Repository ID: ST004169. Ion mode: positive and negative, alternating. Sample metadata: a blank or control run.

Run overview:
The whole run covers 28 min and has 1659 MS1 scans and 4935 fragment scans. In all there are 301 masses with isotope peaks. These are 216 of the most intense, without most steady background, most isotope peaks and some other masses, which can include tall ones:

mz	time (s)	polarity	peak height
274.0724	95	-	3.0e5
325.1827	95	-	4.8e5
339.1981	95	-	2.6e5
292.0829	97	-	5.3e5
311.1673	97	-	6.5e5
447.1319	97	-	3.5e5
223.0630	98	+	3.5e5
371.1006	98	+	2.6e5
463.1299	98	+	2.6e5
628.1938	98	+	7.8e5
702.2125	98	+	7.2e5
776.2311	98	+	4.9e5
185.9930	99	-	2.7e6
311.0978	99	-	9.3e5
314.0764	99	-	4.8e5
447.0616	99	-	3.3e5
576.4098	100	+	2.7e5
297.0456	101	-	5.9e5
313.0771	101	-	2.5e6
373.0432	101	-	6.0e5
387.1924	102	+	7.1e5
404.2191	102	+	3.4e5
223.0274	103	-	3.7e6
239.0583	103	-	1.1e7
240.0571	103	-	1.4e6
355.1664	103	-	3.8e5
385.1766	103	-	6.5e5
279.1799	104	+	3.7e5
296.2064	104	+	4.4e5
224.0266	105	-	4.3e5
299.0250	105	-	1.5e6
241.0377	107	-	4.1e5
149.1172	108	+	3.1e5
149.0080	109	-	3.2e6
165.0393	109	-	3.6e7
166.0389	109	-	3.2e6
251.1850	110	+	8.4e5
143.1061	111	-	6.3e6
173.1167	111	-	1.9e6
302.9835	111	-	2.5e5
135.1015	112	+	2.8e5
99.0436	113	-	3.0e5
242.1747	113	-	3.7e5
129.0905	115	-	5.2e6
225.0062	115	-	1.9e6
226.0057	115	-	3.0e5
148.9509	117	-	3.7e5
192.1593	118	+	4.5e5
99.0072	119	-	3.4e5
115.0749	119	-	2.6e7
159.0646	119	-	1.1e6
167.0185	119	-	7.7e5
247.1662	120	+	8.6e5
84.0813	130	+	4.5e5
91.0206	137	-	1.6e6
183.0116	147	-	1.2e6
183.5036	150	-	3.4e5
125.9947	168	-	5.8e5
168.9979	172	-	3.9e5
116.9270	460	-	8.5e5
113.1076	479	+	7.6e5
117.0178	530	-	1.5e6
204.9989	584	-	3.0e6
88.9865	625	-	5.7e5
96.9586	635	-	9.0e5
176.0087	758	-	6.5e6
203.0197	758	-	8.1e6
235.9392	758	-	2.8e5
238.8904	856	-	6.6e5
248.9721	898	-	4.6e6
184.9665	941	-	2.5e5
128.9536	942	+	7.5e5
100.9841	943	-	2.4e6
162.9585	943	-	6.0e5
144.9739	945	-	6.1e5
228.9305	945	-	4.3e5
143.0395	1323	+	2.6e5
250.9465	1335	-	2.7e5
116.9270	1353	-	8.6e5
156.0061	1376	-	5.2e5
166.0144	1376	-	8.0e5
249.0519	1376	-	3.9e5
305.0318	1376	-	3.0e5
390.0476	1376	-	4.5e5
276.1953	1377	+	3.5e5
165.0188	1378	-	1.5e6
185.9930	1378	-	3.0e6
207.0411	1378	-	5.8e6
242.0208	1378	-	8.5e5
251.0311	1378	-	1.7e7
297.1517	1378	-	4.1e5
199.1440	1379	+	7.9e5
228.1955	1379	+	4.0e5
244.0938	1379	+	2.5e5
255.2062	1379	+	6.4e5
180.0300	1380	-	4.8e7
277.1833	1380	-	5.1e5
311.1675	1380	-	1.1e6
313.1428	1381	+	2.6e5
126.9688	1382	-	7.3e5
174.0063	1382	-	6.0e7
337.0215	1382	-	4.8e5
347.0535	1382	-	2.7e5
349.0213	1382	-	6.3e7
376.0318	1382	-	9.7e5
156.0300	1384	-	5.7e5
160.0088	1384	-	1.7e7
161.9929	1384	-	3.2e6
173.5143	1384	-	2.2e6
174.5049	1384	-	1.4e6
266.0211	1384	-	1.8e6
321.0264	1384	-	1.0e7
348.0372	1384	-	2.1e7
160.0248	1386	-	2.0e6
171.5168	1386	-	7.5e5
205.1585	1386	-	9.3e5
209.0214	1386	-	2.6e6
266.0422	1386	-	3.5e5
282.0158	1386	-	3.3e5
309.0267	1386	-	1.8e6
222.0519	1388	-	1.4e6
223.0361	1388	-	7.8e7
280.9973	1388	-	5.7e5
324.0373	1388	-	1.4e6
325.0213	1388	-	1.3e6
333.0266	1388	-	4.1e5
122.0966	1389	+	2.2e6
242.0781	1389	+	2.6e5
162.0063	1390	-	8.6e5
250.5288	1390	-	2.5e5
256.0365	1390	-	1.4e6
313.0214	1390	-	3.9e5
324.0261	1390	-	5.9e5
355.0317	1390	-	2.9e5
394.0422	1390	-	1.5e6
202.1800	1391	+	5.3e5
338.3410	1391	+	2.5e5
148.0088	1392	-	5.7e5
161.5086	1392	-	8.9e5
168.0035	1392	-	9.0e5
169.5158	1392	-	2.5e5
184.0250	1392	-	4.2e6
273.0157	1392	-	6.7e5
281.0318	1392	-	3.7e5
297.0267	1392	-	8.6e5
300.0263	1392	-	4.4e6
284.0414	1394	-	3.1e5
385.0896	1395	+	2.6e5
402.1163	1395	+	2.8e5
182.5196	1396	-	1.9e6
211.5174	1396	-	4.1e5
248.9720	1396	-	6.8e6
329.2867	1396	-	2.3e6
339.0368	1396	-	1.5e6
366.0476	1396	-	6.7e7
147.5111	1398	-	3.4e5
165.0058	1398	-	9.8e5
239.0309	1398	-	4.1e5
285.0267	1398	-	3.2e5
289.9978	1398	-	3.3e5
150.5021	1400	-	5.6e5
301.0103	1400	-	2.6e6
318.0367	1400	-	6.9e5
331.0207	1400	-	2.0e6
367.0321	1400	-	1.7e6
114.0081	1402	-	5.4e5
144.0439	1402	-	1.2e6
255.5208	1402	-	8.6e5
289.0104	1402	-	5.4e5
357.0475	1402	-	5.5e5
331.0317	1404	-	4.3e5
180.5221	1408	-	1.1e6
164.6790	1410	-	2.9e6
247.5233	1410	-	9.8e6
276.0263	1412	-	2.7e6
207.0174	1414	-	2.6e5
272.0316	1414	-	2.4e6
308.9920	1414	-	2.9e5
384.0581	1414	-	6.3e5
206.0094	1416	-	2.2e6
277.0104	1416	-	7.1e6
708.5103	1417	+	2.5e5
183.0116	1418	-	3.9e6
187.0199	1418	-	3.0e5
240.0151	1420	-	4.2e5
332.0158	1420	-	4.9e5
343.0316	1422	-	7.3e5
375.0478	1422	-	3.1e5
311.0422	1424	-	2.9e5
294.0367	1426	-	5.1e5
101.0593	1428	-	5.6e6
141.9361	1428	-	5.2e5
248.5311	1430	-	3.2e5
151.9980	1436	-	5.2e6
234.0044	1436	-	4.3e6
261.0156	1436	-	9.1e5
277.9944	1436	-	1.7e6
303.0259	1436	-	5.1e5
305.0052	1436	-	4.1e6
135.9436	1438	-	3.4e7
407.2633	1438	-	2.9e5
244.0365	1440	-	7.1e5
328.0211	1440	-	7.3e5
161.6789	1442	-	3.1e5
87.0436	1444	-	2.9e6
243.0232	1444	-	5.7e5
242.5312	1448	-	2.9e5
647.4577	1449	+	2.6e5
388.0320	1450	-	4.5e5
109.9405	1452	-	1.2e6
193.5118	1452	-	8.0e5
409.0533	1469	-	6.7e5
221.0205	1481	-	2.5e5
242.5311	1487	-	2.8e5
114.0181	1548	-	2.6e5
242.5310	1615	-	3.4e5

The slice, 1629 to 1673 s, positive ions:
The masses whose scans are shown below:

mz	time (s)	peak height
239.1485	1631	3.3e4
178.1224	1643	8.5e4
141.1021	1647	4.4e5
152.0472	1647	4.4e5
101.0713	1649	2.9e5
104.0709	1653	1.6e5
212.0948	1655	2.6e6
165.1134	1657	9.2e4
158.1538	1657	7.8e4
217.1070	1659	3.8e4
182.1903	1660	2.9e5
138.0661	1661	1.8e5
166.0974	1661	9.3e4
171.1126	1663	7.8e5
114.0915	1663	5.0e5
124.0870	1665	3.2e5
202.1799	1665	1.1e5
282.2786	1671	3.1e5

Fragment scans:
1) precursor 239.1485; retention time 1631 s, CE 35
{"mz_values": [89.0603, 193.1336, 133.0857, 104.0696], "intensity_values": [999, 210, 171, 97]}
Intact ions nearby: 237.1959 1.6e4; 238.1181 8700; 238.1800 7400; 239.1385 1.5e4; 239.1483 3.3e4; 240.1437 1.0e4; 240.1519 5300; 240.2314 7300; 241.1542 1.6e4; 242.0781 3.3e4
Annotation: [M+H]+ of C10H22O6; best candidate, uncertain: pentaethylene glycol, OCCOCCOCCOCCOCCO. (p = 0.54).
Possible structures for C10H22O6 [M+H]+ (probability): 0.54 pentaethylene glycol, OCCOCCOCCOCCOCCO; 0.46 not listed
Peak assignments: 89.0603: C4H9O2+; 133.0857: C6H13O3+

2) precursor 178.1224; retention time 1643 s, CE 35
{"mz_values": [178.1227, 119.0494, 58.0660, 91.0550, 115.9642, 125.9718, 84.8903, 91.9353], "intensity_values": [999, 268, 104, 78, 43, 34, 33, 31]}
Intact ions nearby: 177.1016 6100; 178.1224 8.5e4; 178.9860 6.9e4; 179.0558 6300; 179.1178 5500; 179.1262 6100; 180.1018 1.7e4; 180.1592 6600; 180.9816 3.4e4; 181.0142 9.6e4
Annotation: Ion formula C11H16NO+; adduct and structure open. (p = 1.00).
Possible structures for C11H16NO [M]+ (probability): 0.17 (3-formylphenyl)methyl-trimethylazanium, C[N+](C)(C)Cc1cccc(C=O)c1; 0.17 (2-formylphenyl)methyl-trimethylazanium, C[N+](C)(C)Cc1ccccc1C=O; 0.16 trimethyl(phenacyl)azanium, C[N+](C)(C)CC(=O)c1ccccc1; 0.04 (4-formylphenyl)methyl-trimethylazanium, C[N+](C)(C)Cc1ccc(C=O)cc1; 0.46 not listed
Peak assignments: 58.0660: C3H8N+; 91.0550: C7H7+; 119.0494: C8H7O+; 178.1227: precursor

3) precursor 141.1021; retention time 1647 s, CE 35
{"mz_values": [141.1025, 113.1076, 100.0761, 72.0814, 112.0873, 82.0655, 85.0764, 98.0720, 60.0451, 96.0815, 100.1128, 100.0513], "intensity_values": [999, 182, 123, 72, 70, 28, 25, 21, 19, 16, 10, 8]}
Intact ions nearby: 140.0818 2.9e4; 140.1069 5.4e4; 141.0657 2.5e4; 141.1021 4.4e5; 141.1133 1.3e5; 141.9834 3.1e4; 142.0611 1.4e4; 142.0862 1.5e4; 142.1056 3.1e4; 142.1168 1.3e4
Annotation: Ion formula C7H13N2O+; adduct and structure open. (p = 0.99).
Peak assignments: 60.0451: C2H6NO+; 72.0814: C4H10N+; 82.0655: C5H8N+; 85.0764: C4H9N2+; 96.0815: C6H10N+; 100.0761: C5H10NO+; 113.1076: C6H13N2+; 141.1025: precursor

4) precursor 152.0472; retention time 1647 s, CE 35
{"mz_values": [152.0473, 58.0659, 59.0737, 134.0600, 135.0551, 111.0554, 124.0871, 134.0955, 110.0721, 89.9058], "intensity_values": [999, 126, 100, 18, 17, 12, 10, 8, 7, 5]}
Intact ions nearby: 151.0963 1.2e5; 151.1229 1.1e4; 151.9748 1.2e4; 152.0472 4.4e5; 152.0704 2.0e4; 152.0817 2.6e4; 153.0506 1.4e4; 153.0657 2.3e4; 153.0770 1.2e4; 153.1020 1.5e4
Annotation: Ion formula C6H11KNO+; adduct and structure open. This ion alone may not settle the call. (p = 0.94).
Peak assignments: 58.0659: C3H8N+; 152.0473: precursor

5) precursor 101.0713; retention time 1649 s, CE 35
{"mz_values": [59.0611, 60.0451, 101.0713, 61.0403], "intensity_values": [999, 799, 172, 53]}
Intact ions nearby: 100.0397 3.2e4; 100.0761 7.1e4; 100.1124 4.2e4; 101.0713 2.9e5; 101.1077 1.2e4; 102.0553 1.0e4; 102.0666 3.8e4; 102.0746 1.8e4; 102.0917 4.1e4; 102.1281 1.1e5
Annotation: Ion formula C4H9N2O+; adduct and structure open. (p = 1.00).
Peak assignments: 59.0611: C2H7N2+; 60.0451: C2H6NO+; 101.0713: precursor

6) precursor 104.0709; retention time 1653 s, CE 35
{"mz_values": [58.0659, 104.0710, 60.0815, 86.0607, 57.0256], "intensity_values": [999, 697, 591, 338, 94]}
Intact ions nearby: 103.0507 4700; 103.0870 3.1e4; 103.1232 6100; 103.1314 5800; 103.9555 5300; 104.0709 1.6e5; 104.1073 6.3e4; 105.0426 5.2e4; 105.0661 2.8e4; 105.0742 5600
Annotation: Ion formula C4H10NO2+; adduct and structure open. (p = 0.99).
Peak assignments: 58.0659: C3H8N+; 60.0815: C3H10N+; 86.0607: C4H8NO+; 104.0710: precursor

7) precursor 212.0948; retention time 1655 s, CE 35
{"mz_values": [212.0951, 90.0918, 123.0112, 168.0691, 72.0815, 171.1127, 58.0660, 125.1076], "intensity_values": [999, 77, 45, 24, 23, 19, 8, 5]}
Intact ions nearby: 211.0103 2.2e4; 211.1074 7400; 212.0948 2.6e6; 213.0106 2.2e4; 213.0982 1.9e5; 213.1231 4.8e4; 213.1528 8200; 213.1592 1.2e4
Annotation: Ion formula C7H18NO4S+; adduct and structure open. (p = 1.00).
Peak assignments: 58.0660: C3H8N+; 72.0815: C4H10N+; 90.0918: C4H12NO+; 123.0112: C3H7O3S+; 168.0691: C5H14NO3S+; 212.0951: precursor

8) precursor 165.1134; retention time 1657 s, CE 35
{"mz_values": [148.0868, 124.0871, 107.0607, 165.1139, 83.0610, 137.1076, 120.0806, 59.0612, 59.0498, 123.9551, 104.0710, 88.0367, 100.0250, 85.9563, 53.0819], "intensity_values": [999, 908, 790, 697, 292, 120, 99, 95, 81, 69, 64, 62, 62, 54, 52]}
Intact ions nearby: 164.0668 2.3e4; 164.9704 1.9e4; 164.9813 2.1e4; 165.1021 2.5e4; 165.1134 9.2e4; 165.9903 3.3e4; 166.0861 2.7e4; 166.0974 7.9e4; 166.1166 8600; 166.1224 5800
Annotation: Ion formula C8H13N4+; adduct and structure open. (p = 1.00).
Peak assignments: 59.0612: C2H7N2+; 83.0610: C4H7N2+; 107.0607: C6H7N2+; 124.0871: C6H10N3+; 148.0868: C8H10N3+; 165.1139: precursor

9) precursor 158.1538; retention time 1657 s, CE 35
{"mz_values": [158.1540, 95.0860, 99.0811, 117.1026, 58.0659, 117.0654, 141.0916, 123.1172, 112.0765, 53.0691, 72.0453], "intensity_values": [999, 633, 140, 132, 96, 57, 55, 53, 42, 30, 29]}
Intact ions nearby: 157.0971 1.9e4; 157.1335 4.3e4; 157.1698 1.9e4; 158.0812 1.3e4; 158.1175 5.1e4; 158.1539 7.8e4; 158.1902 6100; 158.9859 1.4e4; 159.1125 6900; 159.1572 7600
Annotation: Ion formula C9H20NO+; adduct and structure open. (p = 0.92).
Peak assignments: 58.0659: C3H8N+; 72.0453: C3H6NO+; 95.0860: C7H11+; 99.0811: C6H11O+; 123.1172: C9H15+; 158.1540: precursor

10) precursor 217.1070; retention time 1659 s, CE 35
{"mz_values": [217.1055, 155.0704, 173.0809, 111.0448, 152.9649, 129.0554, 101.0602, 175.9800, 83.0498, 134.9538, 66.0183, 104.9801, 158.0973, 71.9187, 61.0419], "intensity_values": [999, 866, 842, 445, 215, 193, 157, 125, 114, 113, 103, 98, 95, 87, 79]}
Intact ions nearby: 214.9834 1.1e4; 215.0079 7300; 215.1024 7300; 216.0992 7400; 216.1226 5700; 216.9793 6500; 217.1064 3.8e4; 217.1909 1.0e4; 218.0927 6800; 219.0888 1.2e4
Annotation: Tentative composition C9H14N4NaO+. (p = 0.82). Likely class: Carboxylic acids and derivatives.
Peak assignments: 83.0498: C5H7O+; 173.0809: C7H10N4Na+; 217.1055: precursor

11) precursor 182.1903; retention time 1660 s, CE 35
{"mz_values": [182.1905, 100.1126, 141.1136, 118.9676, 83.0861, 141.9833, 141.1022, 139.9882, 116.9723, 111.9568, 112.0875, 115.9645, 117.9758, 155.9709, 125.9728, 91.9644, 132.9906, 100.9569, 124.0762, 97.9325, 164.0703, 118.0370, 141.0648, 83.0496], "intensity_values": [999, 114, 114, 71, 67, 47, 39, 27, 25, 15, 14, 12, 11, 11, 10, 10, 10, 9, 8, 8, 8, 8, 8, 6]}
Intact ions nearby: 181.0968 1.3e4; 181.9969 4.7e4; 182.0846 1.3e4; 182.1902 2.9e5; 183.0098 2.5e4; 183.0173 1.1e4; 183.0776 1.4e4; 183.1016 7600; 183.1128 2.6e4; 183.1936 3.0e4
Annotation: Tentative composition C12H24N+.

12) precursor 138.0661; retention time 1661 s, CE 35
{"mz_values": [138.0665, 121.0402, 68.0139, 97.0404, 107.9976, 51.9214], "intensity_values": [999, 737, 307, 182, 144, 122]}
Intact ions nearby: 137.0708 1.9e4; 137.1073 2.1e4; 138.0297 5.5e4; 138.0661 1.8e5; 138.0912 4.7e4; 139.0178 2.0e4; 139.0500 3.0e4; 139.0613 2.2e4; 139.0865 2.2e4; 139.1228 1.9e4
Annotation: C6H8N3O+; most likely C6H7N3O as [M+H]+. No structure assigned. (p = 0.73).
Possible structures for C6H7N3O [M+H]+ (probability): 0.32 isoniazid, NNC(=O)c1ccncc1; 0.05 6-(ethylideneamino)-1H-pyrimidin-2-one, CC=Nc1ccnc(=O)[nH]1; 0.03 Nicotinic acid hydrazide, NNC(=O)c1cccnc1; 0.60 not listed
Peak assignments: 68.0139: C3H2NO+; 97.0404: C4H5N2O+; 121.0402: C6H5N2O+; 138.0665: precursor

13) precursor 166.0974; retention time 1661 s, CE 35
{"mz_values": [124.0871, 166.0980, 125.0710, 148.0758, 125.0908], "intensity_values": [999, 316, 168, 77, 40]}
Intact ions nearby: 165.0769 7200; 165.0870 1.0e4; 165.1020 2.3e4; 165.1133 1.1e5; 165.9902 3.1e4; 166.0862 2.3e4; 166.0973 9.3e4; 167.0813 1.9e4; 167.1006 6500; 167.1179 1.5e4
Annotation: C8H12N3O+; most likely C8H11N3O as [M+H]+. No structure assigned. (p = 0.98). Likely class: Organonitrogen compounds.
Possible structures for C8H11N3O [M+H]+ (probability): 0.05 N-(4,6-dimethylpyrimidin-2-yl)acetamide, CC(=O)Nc1nc(C)cc(C)n1; 0.05 N-(2,5-dimethylpyrimidin-4-yl)acetamide, CC(=O)Nc1nc(C)ncc1C (in silico); 0.90 not listed
Peak assignments: 124.0871: C6H10N3+; 125.0710: C6H9N2O+; 166.0980: precursor

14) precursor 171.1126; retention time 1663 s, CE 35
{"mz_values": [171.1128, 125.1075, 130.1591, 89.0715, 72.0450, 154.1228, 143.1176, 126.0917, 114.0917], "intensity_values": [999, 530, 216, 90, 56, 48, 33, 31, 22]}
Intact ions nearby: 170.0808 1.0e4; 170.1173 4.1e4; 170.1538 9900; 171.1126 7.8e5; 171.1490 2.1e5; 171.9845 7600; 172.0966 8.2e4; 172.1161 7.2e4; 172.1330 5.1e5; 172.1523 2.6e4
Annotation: Ion formula C8H15N2O2+; adduct and structure open. (p = 0.99).
Possible structures for C8H14N2O2 [M+H]+ (probability): 0.08 2-methyl-5-propan-2-yl-2,5-dihydropyrazine-3,6-diol, CC1N=C(O)C(C(C)C)N=C1O; 0.05 1,5-diazecane-2,6-dione, O=C1CCCCNC(=O)CCN1; 0.87 not listed
Peak assignments: 72.0450: C3H6NO+; 89.0715: C3H9N2O+; 114.0917: C6H12NO+; 125.1075: C7H13N2+; 126.0917: C7H12NO+; 143.1176: C7H15N2O+; 171.1128: precursor

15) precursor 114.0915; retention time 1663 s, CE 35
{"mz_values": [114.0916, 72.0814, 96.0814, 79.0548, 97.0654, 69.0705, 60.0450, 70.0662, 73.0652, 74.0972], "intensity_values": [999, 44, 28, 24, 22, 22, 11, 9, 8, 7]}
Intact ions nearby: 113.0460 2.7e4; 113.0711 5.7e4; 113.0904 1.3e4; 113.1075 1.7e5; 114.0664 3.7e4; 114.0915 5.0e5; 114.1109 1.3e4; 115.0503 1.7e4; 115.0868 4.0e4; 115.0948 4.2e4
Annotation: Ion formula C6H12NO+; adduct and structure open. (p = 1.00).
Peak assignments: 60.0450: C2H6NO+; 69.0705: C5H9+; 70.0662: C4H8N+; 72.0814: C4H10N+; 73.0652: C4H9O+; 79.0548: C6H7+; 96.0814: C6H10N+; 97.0654: C6H9O+; 114.0916: precursor

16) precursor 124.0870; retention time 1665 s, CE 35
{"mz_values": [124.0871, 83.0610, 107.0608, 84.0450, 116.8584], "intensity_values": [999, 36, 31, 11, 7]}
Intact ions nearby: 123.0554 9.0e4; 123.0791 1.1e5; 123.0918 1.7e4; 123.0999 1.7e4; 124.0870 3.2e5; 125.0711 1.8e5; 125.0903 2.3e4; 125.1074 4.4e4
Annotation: Ion formula C6H10N3+; adduct and structure open. (p = 1.00).
Peak assignments: 83.0610: C4H7N2+; 107.0608: C6H7N2+; 124.0871: precursor

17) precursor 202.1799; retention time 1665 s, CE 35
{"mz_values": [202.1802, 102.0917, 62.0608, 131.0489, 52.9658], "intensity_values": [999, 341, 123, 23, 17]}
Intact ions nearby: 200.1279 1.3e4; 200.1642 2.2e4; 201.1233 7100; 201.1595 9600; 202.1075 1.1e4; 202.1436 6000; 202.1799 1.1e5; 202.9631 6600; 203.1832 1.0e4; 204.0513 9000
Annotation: [M+H]+ of C11H23NO2; best candidate, uncertain: 4-Hydroxy-1-(2-hydroxyethyl)-2,2,6,6-tetramethylpiperidine, CC1(C)CC(O)CC(C)(C)N1CCO. (p = 0.65).
Possible structures for C11H23NO2 [M+H]+ (probability): 0.65 4-Hydroxy-1-(2-hydroxyethyl)-2,2,6,6-tetramethylpiperidine, CC1(C)CC(O)CC(C)(C)N1CCO; 0.35 not listed
Peak assignments: 62.0608: C2H8NO+; 102.0917: C5H12NO+; 202.1802: precursor

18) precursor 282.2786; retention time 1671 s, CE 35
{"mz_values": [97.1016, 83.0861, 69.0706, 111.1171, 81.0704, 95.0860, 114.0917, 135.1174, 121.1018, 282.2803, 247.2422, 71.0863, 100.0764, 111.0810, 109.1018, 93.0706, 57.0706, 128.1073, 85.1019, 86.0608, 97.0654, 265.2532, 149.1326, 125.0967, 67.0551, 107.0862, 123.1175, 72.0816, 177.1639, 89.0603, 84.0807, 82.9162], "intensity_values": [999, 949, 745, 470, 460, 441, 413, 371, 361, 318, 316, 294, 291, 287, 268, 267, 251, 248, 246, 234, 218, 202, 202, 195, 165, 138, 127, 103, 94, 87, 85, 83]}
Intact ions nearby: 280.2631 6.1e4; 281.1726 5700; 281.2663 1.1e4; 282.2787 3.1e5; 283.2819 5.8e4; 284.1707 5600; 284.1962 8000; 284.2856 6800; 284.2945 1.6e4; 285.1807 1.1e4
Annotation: C18H36NO+; most likely C18H35NO as [M+H]+. No structure assigned. (p = 0.74).
Peak assignments: 57.0706: C4H9+; 67.0551: C5H7+; 69.0706: C5H9+; 71.0863: C5H11+; 72.0816: C4H10N+; 81.0704: C6H9+; 83.0861: C6H11+; 84.0807: C5H10N+; 85.1019: C6H13+; 86.0608: C4H8NO+; 93.0706: C7H9+; 95.0860: C7H11+; 97.0654: C6H9O+; 97.1016: C7H13+; 100.0764: C5H10NO+; 107.0862: C8H11+; 109.1018: C8H13+; 111.0810: C7H11O+; 111.1171: C8H15+; 114.0917: C6H12NO+; 121.1018: C9H13+; 123.1175: C9H15+; 125.0967: C8H13O+; 128.1073: C7H14NO+; 135.1174: C10H15+; 149.1326: C11H17+; 247.2422: C18H31+; 265.2532: C18H33O+; 282.2803: precursor

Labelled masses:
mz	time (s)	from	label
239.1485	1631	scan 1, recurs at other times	tentatively pentaethylene glycol, C10H22O6 [M+H]+, usually a lab contaminant (perhaps background, or a peak's tail)
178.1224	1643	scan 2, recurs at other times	C11H16NO+ (perhaps background, or a peak's tail)
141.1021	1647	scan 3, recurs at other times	C7H13N2O+ (perhaps background, or a peak's tail)
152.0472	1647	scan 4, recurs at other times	probably C6H11KNO+ (perhaps background, or a peak's tail)
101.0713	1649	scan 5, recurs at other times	C4H9N2O+ (perhaps background, or a peak's tail)
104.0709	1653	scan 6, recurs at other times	C4H10NO2+ (perhaps background, or a peak's tail)
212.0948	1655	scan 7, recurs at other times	C7H18NO4S+ (perhaps background, or a peak's tail)
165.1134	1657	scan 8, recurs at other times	C8H13N4+ (perhaps background, or a peak's tail)
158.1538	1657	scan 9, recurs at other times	C9H20NO+ (perhaps background, or a peak's tail)
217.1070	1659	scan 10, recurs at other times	tentatively C9H14N4NaO+ (perhaps background, or a peak's tail)
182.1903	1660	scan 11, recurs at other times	tentatively C12H24N+ (perhaps background, or a peak's tail)
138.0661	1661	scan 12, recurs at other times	probably C6H7N3O [M+H]+ (perhaps background, or a peak's tail)
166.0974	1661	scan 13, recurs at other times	probably C8H11N3O [M+H]+ (perhaps background, or a peak's tail)
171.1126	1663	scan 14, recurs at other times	C8H15N2O2+ (perhaps background, or a peak's tail)
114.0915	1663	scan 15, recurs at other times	C6H12NO+ (perhaps background, or a peak's tail)
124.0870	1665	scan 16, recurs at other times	C6H10N3+ (perhaps background, or a peak's tail)
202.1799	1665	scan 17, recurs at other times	tentatively 4-Hydroxy-1-(2-hydroxyethyl)-2,2,6,6-tetramethylpiperidine, C11H23NO2 [M+H]+, usually a lab contaminant (perhaps background, or a peak's tail)
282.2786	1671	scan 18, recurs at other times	probably C18H35NO [M+H]+ (perhaps background, or a peak's tail)